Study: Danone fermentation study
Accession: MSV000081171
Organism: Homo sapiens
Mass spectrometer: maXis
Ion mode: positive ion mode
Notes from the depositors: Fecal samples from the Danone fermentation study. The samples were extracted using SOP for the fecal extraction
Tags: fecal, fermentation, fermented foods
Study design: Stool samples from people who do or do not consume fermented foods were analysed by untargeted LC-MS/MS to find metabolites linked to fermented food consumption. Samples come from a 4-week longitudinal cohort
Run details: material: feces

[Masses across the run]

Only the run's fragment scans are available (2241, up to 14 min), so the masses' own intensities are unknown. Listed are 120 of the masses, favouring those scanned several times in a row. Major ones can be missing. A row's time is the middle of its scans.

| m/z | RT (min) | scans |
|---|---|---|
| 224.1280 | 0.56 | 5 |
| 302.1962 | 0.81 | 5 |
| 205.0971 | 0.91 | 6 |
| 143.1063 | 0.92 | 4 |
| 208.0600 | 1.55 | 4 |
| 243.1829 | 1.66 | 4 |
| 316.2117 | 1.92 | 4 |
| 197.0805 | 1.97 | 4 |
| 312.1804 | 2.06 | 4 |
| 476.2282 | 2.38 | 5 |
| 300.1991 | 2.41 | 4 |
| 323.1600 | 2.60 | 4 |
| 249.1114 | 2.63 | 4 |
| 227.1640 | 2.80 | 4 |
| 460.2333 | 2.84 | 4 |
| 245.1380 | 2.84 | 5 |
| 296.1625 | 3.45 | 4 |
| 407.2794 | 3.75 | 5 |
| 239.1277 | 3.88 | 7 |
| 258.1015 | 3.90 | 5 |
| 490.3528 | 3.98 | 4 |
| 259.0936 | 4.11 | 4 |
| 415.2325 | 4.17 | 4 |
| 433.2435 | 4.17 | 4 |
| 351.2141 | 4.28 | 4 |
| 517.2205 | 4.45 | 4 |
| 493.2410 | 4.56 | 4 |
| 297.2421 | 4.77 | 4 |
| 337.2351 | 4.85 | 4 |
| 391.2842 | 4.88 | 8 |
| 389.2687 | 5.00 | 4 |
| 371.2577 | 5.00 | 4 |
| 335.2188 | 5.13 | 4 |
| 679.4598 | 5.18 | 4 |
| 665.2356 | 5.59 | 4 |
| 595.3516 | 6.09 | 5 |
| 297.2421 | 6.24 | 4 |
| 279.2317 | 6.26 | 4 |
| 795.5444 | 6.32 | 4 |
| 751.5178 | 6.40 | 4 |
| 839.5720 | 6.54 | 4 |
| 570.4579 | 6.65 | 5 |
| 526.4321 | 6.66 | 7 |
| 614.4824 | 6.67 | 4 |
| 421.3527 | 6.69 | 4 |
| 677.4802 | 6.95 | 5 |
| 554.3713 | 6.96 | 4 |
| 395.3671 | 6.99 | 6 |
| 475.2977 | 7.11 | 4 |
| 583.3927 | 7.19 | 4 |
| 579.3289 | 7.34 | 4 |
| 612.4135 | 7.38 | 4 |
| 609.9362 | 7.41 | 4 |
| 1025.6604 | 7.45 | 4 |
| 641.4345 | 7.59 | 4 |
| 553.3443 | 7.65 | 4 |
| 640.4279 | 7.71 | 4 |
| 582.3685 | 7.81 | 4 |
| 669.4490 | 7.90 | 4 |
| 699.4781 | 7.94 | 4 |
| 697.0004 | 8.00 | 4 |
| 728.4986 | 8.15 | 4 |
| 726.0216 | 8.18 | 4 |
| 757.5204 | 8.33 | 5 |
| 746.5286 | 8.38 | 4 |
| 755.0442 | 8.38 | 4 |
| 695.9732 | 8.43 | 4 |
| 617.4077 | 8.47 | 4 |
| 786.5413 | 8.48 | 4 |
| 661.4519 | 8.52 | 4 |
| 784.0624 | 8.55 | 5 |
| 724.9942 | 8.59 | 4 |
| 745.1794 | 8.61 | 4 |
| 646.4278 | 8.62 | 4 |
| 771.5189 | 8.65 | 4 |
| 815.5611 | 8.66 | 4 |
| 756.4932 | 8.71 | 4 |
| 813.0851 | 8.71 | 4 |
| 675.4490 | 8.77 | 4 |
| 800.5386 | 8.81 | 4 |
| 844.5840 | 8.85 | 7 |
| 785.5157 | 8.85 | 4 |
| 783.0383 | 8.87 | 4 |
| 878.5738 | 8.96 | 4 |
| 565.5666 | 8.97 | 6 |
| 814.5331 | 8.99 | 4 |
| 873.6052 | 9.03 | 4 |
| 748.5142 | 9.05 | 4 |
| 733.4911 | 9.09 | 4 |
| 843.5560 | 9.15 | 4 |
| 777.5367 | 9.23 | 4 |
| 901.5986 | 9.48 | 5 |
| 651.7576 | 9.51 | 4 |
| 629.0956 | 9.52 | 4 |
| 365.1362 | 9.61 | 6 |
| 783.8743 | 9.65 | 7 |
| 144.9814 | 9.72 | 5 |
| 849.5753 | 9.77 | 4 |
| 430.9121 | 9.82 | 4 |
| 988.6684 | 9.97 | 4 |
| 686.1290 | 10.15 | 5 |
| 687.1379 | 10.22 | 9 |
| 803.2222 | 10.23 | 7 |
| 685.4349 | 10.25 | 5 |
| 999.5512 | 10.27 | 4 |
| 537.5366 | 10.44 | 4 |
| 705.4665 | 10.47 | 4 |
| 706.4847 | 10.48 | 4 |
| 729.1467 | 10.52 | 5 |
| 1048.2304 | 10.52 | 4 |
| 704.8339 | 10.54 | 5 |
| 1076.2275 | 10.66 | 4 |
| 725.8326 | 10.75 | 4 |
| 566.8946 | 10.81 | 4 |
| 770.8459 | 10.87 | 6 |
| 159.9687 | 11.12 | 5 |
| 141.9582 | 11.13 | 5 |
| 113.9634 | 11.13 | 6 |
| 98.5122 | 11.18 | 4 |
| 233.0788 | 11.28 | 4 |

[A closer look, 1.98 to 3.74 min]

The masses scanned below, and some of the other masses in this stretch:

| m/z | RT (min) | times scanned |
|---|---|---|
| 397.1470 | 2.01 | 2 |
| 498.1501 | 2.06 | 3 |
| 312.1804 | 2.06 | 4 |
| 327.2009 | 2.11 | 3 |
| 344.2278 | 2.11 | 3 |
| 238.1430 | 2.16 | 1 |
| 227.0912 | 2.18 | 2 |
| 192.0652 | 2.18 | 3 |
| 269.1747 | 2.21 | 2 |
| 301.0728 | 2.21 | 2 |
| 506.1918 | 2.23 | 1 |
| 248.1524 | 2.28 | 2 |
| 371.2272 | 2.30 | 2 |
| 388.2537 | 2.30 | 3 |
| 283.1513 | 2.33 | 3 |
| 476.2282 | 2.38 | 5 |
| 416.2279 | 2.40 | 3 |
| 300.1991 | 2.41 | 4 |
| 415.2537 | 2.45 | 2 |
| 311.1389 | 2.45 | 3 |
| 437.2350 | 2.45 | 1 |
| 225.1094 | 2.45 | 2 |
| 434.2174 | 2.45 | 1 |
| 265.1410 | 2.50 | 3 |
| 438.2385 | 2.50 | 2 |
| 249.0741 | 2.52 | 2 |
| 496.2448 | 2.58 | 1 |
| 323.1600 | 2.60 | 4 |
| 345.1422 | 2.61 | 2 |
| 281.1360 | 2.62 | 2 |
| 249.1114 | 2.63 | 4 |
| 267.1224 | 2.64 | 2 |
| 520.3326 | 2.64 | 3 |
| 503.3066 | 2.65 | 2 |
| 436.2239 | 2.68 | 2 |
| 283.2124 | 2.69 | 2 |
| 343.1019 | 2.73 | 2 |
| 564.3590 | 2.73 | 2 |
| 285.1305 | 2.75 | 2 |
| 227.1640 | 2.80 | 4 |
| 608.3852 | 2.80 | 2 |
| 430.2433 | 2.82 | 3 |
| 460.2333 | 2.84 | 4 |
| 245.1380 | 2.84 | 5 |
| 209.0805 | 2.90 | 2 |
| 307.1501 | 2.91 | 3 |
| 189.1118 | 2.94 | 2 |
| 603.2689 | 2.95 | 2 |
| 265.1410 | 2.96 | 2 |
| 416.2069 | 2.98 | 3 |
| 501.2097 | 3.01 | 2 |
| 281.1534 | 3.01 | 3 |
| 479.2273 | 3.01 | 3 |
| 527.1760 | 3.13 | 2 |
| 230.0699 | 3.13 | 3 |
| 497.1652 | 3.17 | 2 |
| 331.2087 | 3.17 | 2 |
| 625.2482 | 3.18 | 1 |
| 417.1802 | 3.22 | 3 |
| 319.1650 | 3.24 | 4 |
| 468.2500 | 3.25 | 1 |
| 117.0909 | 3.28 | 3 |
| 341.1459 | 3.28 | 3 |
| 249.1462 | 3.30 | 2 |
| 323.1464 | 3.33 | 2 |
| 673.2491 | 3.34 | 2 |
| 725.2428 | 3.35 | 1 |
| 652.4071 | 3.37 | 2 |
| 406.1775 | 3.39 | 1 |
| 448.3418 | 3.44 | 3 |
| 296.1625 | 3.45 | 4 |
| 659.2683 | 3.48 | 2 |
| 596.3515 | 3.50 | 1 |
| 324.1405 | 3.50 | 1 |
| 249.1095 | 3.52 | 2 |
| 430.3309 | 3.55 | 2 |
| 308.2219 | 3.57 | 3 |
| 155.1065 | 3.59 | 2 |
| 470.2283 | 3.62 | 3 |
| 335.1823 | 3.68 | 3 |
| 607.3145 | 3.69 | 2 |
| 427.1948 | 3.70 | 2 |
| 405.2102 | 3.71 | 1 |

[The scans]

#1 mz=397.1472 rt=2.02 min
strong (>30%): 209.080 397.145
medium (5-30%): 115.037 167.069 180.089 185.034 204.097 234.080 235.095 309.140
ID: Precursor loses C6H10O5 to 235.095.

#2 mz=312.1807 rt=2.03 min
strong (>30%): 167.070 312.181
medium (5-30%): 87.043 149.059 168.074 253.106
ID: Likely formula C16H26NO5 ([M]+, ion C16H26NO5+).
Peak assignments:
  312.181 C16H26NO5+ precursor
  253.106 C13H17O5+ (loss of C3H9N)
  167.070 C9H11O3+ (loss of C7H15NO2)
  149.059 C9H9O2+ (loss of C7H17NO3)
  87.043 C4H7O2+
Possible structures for C16H26NO5 [M]+ (probability):
  COc1cc(CCC(=O)OCC[N+](C)(C)C)cc(OC)c1O (in silico), p=0.16
  other, p=0.84

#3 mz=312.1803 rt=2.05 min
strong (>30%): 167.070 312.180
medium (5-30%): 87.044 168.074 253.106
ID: Likely formula C16H26NO5 ([M]+, ion C16H26NO5+).
Peak assignments:
  312.180 C16H26NO5+ precursor
  253.106 C13H17O5+ (loss of C3H9N)
  167.070 C9H11O3+ (loss of C7H15NO2)
  87.044 C4H7O2+

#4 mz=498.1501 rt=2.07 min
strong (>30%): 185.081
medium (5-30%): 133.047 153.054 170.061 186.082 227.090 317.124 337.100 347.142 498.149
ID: Small ions: 153.054 C8H9O3+.

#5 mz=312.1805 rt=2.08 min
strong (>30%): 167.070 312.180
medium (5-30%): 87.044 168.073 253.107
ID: Likely formula C16H26NO5 ([M]+, ion C16H26NO5+).
Peak assignments:
  312.180 C16H26NO5+ precursor
  253.107 C13H17O5+ (loss of C3H9N)
  167.070 C9H11O3+ (loss of C7H15NO2)
  87.044 C4H7O2+

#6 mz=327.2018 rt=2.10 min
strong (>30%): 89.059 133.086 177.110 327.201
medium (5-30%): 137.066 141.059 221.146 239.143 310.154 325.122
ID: Tentatively heptaethylene glycol, OCCOCCOCCOCCOCCOCCOCCO (C14H30O8, [M+H]+).
Peak assignments:
  327.201 C14H31O8+ precursor
  133.086 C6H13O3+ (loss of C8H18O5)
  89.059 C4H9O2+
Possible structures for C14H30O8 [M+H]+ (probability):
  heptaethylene glycol, OCCOCCOCCOCCOCCOCCOCCO, p=0.58
  other, p=0.42

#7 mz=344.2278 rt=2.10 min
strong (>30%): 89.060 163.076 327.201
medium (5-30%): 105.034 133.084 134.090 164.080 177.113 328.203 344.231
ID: Comes out with scan 6, and together they fit one molecule, C14H30O8, as [M+H]+ there and [M+NH4]+ here. Tentatively heptaethylene glycol, OCCOCCOCCOCCOCCOCCOCCO (C14H30O8, [M+NH4]+). This scan alone may not settle the call.
Peak assignments:
  344.231 C14H34NO8+ precursor
  327.201 C14H31O8+ (loss of NH3)
  177.113 C8H17O4+
  163.076 C10H11O2+
  89.060 C4H9O2+
Possible structures for C14H30O8 [M+NH4]+ (probability):
  heptaethylene glycol, OCCOCCOCCOCCOCCOCCOCCO, p=0.52
  other, p=0.48

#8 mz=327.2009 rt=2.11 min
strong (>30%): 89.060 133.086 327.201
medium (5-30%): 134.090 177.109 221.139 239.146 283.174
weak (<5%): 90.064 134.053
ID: Tentatively heptaethylene glycol, OCCOCCOCCOCCOCCOCCOCCO (C14H30O8, [M+H]+). This scan alone may not settle the call.
Peak assignments:
  327.201 C14H31O8+ precursor
  283.174 C12H27O7+ (loss of C2H4O)
  221.139 C10H21O5+ (loss of C4H10O3)
  133.086 C6H13O3+ (loss of C8H18O5)
  89.060 C4H9O2+
Possible structures for C14H30O8 [M+H]+ (probability):
  heptaethylene glycol, OCCOCCOCCOCCOCCOCCOCCO, p=0.54
  other, p=0.46

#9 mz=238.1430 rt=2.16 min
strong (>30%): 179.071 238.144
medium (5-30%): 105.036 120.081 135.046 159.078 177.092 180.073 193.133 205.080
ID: Small ions: 120.081 C8H10N+.

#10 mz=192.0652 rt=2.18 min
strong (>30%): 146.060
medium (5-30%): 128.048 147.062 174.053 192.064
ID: [M+H]+ of C10H9NO3, probably (2-oxo-2,3-dihydro-1H-indol-3-yl)acetic acid, O=C(O)CC1C(O)=Nc2ccccc21. Class: Indoles and derivatives.
Peak assignments:
  192.064 C10H10NO3+ precursor
  146.060 C9H8NO+ (loss of CH2O2)
  128.048 C9H6N+ (loss of CH2O2 + H2O)
Possible structures for C10H9NO3 [M+H]+ (probability):
  (2-oxo-2,3-dihydro-1H-indol-3-yl)acetic acid, O=C(O)CC1C(O)=Nc2ccccc21, p=0.78
  4-hydroxy-1,2-dihydroquinoline-2-carboxylic acid, O=C(O)C1C=C(O)c2ccccc2N1, p=0.03
  other, p=0.19

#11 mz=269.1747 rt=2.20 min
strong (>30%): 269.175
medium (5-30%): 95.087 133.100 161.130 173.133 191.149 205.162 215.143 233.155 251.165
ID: Composition C15H25O4+; not identified further.

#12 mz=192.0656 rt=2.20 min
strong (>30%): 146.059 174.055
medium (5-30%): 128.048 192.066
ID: [M+H]+ of C10H9NO3, probably (2-oxo-2,3-dihydro-1H-indol-3-yl)acetic acid, O=C(O)CC1C(O)=Nc2ccccc21. Class: Indoles and derivatives.
Peak assignments:
  192.066 C10H10NO3+ precursor
  174.055 C10H8NO2+ (loss of H2O)
  146.059 C9H8NO+ (loss of CH2O2)
  128.048 C9H6N+ (loss of CH2O2 + H2O)
Possible structures for C10H9NO3 [M+H]+ (probability):
  (2-oxo-2,3-dihydro-1H-indol-3-yl)acetic acid, O=C(O)CC1C(O)=Nc2ccccc21, p=0.78
  4-hydroxy-1,2-dihydroquinoline-2-carboxylic acid, O=C(O)C1C=C(O)c2ccccc2N1, p=0.03
  other, p=0.19

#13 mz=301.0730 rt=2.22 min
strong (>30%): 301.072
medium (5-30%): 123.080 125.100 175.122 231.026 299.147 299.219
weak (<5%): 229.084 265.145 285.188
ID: Ion formula probably C16H14ClN2O2+. This scan alone may not settle the call.

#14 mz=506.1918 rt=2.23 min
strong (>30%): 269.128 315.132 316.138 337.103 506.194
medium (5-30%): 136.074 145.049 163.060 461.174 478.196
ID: Ranked ion formulas (unconfirmed): C27H28N3O7+ 0.79. If right, neutral C27H27N3O7, [M+H]+. Under C27H28N3O7+: fragments: 478.196 C26H28N3O6+, 337.103 C15H17N2O7+, 269.128 C16H17N2O2+, 163.060 C6H11O5+, 145.049 C6H9O4+. Precursor loses CO to 478.196.

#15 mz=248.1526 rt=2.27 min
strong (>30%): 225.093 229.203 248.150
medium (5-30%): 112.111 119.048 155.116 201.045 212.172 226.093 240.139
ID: Unassigned.

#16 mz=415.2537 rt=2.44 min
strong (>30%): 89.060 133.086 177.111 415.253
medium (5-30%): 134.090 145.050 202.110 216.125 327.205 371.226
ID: [M+H]+ of C18H38O10, probably Nonaethylene glycol, OCCOCCOCCOCCOCCOCCOCCOCCOCCO. This scan alone may not settle the call.
Peak assignments:
  415.253 C18H39O10+ precursor
  371.226 C16H35O9+ (loss of C2H4O)
  177.111 C8H17O4+ (piece *CCOCCOCCOCCO)
  145.050 C6H9O4+
  133.086 C6H13O3+ (piece *CCOCCOCCO)
  89.060 C4H9O2+ (piece *CCOCCO)
Possible structures for C18H38O10 [M+H]+ (probability):
  Nonaethylene glycol, OCCOCCOCCOCCOCCOCCOCCOCCOCCO, p=0.77
  OCCOCCOCCOCC(COCCO)COCCOCCOCCO, p=0.04
  other, p=0.19

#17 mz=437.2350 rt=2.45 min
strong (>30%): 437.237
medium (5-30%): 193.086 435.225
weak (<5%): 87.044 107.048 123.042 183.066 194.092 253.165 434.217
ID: Appears at about the same time as scan 16, and together they fit one molecule, C18H38O10, as [M+H]+ there and [M+Na]+ here. The ion is then C18H38NaO10+.

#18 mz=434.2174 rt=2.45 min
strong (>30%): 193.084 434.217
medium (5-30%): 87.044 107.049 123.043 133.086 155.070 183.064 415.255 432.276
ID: Small ions: 155.070 C8H11O3+, 87.044 C4H7O2+.

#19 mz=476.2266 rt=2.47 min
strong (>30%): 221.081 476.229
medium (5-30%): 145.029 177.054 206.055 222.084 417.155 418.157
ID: Ion formula probably C25H34NO8+.
Peak assignments:
  476.229 C25H34NO8+ precursor
  417.155 C22H25O8+ (loss of C3H9N)
  221.081 C12H13O4+
  177.054 C10H9O3+

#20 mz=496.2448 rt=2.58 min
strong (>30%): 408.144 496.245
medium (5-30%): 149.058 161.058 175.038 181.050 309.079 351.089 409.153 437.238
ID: Likely formula C27H33N3O6 ([M+H]+, ion C27H34N3O6+). This scan alone may not settle the call.
Peak assignments:
  496.245 C27H34N3O6+ precursor
  408.144 C23H22NO6+ (loss of C4H12N2)
  181.050 C9H9O4+
  175.038 C10H7O3+
  161.058 C8H7N3O+•
  149.058 C7H7N3O+•
Possible structures for C27H33N3O6 [M+H]+ (probability):
  COc1ccc2cc1Oc1cc(cc(OC)c1O)C=CC(=O)NCCCCNCCCNC(=O)C=C2, p=0.06
  COc1cc2ccc1Oc1cc(cc(OC)c1O)C=CC(=O)NCCCCNCCCNC(=O)C=C2 (in silico), p=0.04
  COc1c2ccc(c1OC)Oc1cc(ccc1O)C=CC(=O)NCCCNCCCCNC(=O)C=C2, p=0.03
  other, p=0.87

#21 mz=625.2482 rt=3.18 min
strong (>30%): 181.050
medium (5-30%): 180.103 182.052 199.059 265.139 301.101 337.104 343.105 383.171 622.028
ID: Ion formula probably C30H41O14+. This scan alone may not settle the call.
Peak assignments:
  301.101 C24H13+
  199.059 C9H11O5+
  181.050 C9H9O4+
Possible structures for C30H40O14 [M+H]+ (probability):
  COc1cc(C(=O)OCC2OC(OC3CC4(C)COC(C)(C3)C4(O)C=CC(C)=CC(=O)O)C(O)C(O)C2O)cc(OC)c1O, p=0.14
  other, p=0.86

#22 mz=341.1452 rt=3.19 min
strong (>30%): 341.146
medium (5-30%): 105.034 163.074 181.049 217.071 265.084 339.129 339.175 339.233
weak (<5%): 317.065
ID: Ion formula probably C17H22N2NaO4+. This ion alone may not settle the call.

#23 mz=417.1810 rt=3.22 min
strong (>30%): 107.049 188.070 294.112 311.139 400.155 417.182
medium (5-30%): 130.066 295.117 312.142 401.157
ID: Likely formula C25H24N2O4 ([M+H]+, ion C25H25N2O4+).
Peak assignments:
  417.182 C25H25N2O4+ precursor
  400.155 C25H22NO4+ (loss of NH3)
  311.139 C18H19N2O3+ (loss of C7H6O)
  294.112 C18H16NO3+ (loss of C7H9NO)
  188.070 C11H10NO2+
  107.049 C7H7O+

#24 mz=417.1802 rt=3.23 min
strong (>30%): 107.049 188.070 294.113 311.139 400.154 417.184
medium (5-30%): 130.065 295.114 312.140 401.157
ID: Likely formula C25H24N2O4 ([M+H]+, ion C25H25N2O4+).
Peak assignments:
  417.184 C25H25N2O4+ precursor
  400.154 C25H22NO4+ (loss of NH3)
  311.139 C18H19N2O3+ (loss of C7H6O)
  294.113 C21H14N2+•
  188.070 C11H10NO2+
  130.065 C9H8N+
  107.049 C7H7O+

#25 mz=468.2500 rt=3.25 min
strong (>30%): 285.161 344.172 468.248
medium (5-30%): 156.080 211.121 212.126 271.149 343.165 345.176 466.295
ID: Ion formula probably C26H34N3O5+. Possibly formed in the source.
Peak assignments:
  468.248 C26H34N3O5+ precursor
  344.172 C19H24N2O4+•
  343.165 C19H23N2O4+ (loss of C7H11NO)
  271.149 C21H19+ (loss of C5H15N3O5)
  211.121 C11H17NO3+•
  156.080 C11H10N+

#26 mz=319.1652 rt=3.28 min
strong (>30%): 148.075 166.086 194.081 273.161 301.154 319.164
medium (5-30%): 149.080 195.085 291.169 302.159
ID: Likely formula C17H22N2O4 ([M+H]+, ion C17H23N2O4+).
Peak assignments:
  319.164 C17H23N2O4+ precursor
  301.154 C17H21N2O3+ (loss of H2O)
  291.169 C16H23N2O3+ (loss of CO)
  194.081 C10H12NO3+ (loss of C7H11NO)
  166.086 C9H12NO2+ (loss of C8H11NO2)
  148.075 C9H10NO+ (loss of C8H13NO3)

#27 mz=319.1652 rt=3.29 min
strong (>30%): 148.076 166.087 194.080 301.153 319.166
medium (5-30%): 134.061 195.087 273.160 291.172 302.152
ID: Likely formula C17H22N2O4 ([M+H]+, ion C17H23N2O4+).
Peak assignments:
  319.166 C17H23N2O4+ precursor
  301.153 C17H21N2O3+ (loss of H2O)
  273.160 C16H21N2O2+ (loss of CH2O2)
  194.080 C10H12NO3+ (loss of C7H11NO)
  166.087 C9H12NO2+ (loss of C8H11NO2)
  148.076 C9H10NO+ (loss of C8H13NO3)

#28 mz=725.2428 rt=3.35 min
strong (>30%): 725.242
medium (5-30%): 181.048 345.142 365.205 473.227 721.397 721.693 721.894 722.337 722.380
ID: Unassigned.

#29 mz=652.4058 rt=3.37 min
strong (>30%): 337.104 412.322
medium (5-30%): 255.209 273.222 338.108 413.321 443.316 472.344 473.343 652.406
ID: Precursor loses C6H12O6 to 472.344.

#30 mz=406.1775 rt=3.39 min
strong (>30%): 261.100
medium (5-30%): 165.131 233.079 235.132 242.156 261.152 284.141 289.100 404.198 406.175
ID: No annotation.

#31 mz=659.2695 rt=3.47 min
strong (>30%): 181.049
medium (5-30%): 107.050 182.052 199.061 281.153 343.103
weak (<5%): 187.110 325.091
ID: Composition C34H43O13+; not identified further.
Peak assignments:
  343.103 C15H19O9+
  325.091 C15H17O8+
  281.153 C19H21O2+
  181.049 C9H9O4+

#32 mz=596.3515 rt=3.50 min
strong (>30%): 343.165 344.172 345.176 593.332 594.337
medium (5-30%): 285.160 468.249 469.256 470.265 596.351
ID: Ion formula probably C33H47N4O6+. The selected precursor is its M+1 isotope peak.

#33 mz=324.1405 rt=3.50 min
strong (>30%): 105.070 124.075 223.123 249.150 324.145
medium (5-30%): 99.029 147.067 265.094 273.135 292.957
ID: Small ions: 105.070 C8H9+.

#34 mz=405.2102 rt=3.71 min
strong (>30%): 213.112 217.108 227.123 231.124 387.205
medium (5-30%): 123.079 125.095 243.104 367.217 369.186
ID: Ion formula probably C19H33O9+. This scan alone may not settle the call.

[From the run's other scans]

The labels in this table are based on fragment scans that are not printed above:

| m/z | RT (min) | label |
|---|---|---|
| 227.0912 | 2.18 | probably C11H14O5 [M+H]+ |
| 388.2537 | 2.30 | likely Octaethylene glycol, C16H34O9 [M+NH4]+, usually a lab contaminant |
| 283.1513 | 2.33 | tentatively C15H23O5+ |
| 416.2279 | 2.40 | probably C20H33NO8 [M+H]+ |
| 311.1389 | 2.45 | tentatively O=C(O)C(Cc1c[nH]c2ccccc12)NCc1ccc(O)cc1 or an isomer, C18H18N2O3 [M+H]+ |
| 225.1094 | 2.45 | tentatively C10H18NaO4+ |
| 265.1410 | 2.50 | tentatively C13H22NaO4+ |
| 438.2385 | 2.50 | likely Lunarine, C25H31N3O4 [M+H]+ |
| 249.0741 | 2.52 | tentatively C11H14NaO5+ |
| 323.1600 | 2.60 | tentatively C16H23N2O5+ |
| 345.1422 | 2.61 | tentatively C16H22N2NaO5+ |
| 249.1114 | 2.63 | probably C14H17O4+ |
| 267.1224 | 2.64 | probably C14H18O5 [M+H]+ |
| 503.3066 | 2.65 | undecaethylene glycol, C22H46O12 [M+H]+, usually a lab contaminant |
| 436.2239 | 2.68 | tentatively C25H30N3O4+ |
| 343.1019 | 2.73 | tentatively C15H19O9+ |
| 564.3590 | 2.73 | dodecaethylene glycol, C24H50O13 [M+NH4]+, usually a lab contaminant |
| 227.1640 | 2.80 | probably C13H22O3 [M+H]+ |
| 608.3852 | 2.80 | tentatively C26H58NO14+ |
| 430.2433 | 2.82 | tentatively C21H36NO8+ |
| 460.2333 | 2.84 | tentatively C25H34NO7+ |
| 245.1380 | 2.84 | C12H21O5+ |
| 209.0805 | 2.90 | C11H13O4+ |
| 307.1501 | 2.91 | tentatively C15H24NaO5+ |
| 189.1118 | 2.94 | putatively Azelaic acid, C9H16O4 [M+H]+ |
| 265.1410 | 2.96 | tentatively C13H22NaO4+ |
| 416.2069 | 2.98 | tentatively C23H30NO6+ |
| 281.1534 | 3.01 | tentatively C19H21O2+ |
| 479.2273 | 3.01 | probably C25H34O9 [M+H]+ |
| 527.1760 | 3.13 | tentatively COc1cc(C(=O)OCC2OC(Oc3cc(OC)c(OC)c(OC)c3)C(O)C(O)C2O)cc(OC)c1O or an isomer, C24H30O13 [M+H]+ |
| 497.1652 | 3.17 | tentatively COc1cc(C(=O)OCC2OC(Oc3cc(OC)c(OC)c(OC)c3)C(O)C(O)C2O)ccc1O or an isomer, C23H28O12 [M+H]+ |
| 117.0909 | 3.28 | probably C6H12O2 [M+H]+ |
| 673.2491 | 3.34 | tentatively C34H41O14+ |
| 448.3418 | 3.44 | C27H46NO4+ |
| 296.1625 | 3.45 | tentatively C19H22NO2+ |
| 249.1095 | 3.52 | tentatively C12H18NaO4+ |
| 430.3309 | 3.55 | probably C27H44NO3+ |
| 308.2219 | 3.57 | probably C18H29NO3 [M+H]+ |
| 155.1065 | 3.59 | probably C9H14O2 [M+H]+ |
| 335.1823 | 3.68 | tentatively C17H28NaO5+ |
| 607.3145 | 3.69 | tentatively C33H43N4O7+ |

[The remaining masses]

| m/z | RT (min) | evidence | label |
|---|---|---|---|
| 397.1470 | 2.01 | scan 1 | no label |
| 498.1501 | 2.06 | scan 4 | no label |
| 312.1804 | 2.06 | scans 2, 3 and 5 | probably C16H26NO5 [M]+ |
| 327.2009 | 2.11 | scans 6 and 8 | tentatively heptaethylene glycol, C14H30O8 [M+H]+, usually a lab contaminant |
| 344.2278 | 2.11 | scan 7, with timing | probably [M+NH4]+ of the molecule that gives 327.2009 (tentatively heptaethylene glycol), usually a lab contaminant |
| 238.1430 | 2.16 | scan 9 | no label |
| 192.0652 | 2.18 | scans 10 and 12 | likely (2-oxo-2,3-dihydro-1H-indol-3-yl)acetic acid, C10H9NO3 [M+H]+ |
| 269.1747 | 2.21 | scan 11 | probably C15H25O4+ |
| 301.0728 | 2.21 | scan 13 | tentatively C16H14ClN2O2+ |
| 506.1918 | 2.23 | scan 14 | no label |
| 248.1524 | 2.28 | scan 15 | no label |
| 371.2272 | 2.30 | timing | probably [M+H]+ of the molecule that gives 388.2537 (likely Octaethylene glycol), usually a lab contaminant |
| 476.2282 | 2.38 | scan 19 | tentatively C25H34NO8+ |
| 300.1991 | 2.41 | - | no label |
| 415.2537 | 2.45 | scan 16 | likely Nonaethylene glycol, C18H38O10 [M+H]+, usually a lab contaminant |
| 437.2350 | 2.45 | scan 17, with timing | probably [M+Na]+ of the molecule that gives 415.2537 (likely Nonaethylene glycol), usually a lab contaminant |
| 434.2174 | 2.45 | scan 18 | no label |
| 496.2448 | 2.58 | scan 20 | probably C27H33N3O6 [M+H]+ |
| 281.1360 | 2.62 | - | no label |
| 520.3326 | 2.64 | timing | probably [M+NH4]+ of the molecule that gives 503.3066 (undecaethylene glycol), usually a lab contaminant |
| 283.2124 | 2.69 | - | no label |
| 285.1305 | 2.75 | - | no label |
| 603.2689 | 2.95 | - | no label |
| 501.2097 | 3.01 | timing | probably [M+Na]+ of the molecule that gives 479.2273 (C25H34O9) |
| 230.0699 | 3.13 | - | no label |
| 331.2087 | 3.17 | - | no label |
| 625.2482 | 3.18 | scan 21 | tentatively C30H41O14+ |
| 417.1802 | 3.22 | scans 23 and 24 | probably C25H24N2O4 [M+H]+ |
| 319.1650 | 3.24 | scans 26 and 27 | probably C17H22N2O4 [M+H]+ |
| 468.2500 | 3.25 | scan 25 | tentatively C26H34N3O5+ |
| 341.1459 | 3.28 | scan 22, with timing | probably [M+Na]+ of the molecule that gives 319.1650 (C17H22N2O4) |
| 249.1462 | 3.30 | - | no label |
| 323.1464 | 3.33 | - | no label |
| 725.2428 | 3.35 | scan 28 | no label |
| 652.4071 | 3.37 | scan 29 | no label |
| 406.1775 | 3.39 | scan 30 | no label |
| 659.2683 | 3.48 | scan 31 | C34H43O13+ |
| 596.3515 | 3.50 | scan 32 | perhaps an isotope peak of C33H47N4O6+ |
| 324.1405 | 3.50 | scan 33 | no label |
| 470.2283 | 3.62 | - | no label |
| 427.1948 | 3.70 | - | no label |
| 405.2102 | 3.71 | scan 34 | tentatively C19H33O9+ |

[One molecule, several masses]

- At 2.11 min, 2 masses probably come from one molecule, tentatively heptaethylene glycol (C14H30O8), usually a lab contaminant: 327.2009 [M+H]+ and 344.2278 [M+NH4]+.
- At 2.30 min, 2 masses probably come from one molecule, likely Octaethylene glycol (C16H34O9), usually a lab contaminant: 388.2537 [M+NH4]+ and 371.2272 [M+H]+.
- At 2.45 min, 2 masses probably come from one molecule, likely Nonaethylene glycol (C18H38O10), usually a lab contaminant: 415.2537 [M+H]+ and 437.2350 [M+Na]+.
- At 2.65 min, 2 masses probably come from one molecule, undecaethylene glycol (C22H46O12), usually a lab contaminant: 503.3066 [M+H]+ and 520.3326 [M+NH4]+.
- At 3.01 min, 2 masses probably come from one molecule, C25H34O9: 479.2273 [M+H]+ and 501.2097 [M+Na]+.
- At 3.24 min, 2 masses probably come from one molecule, C17H22N2O4: 319.1650 [M+H]+ and 341.1459 [M+Na]+.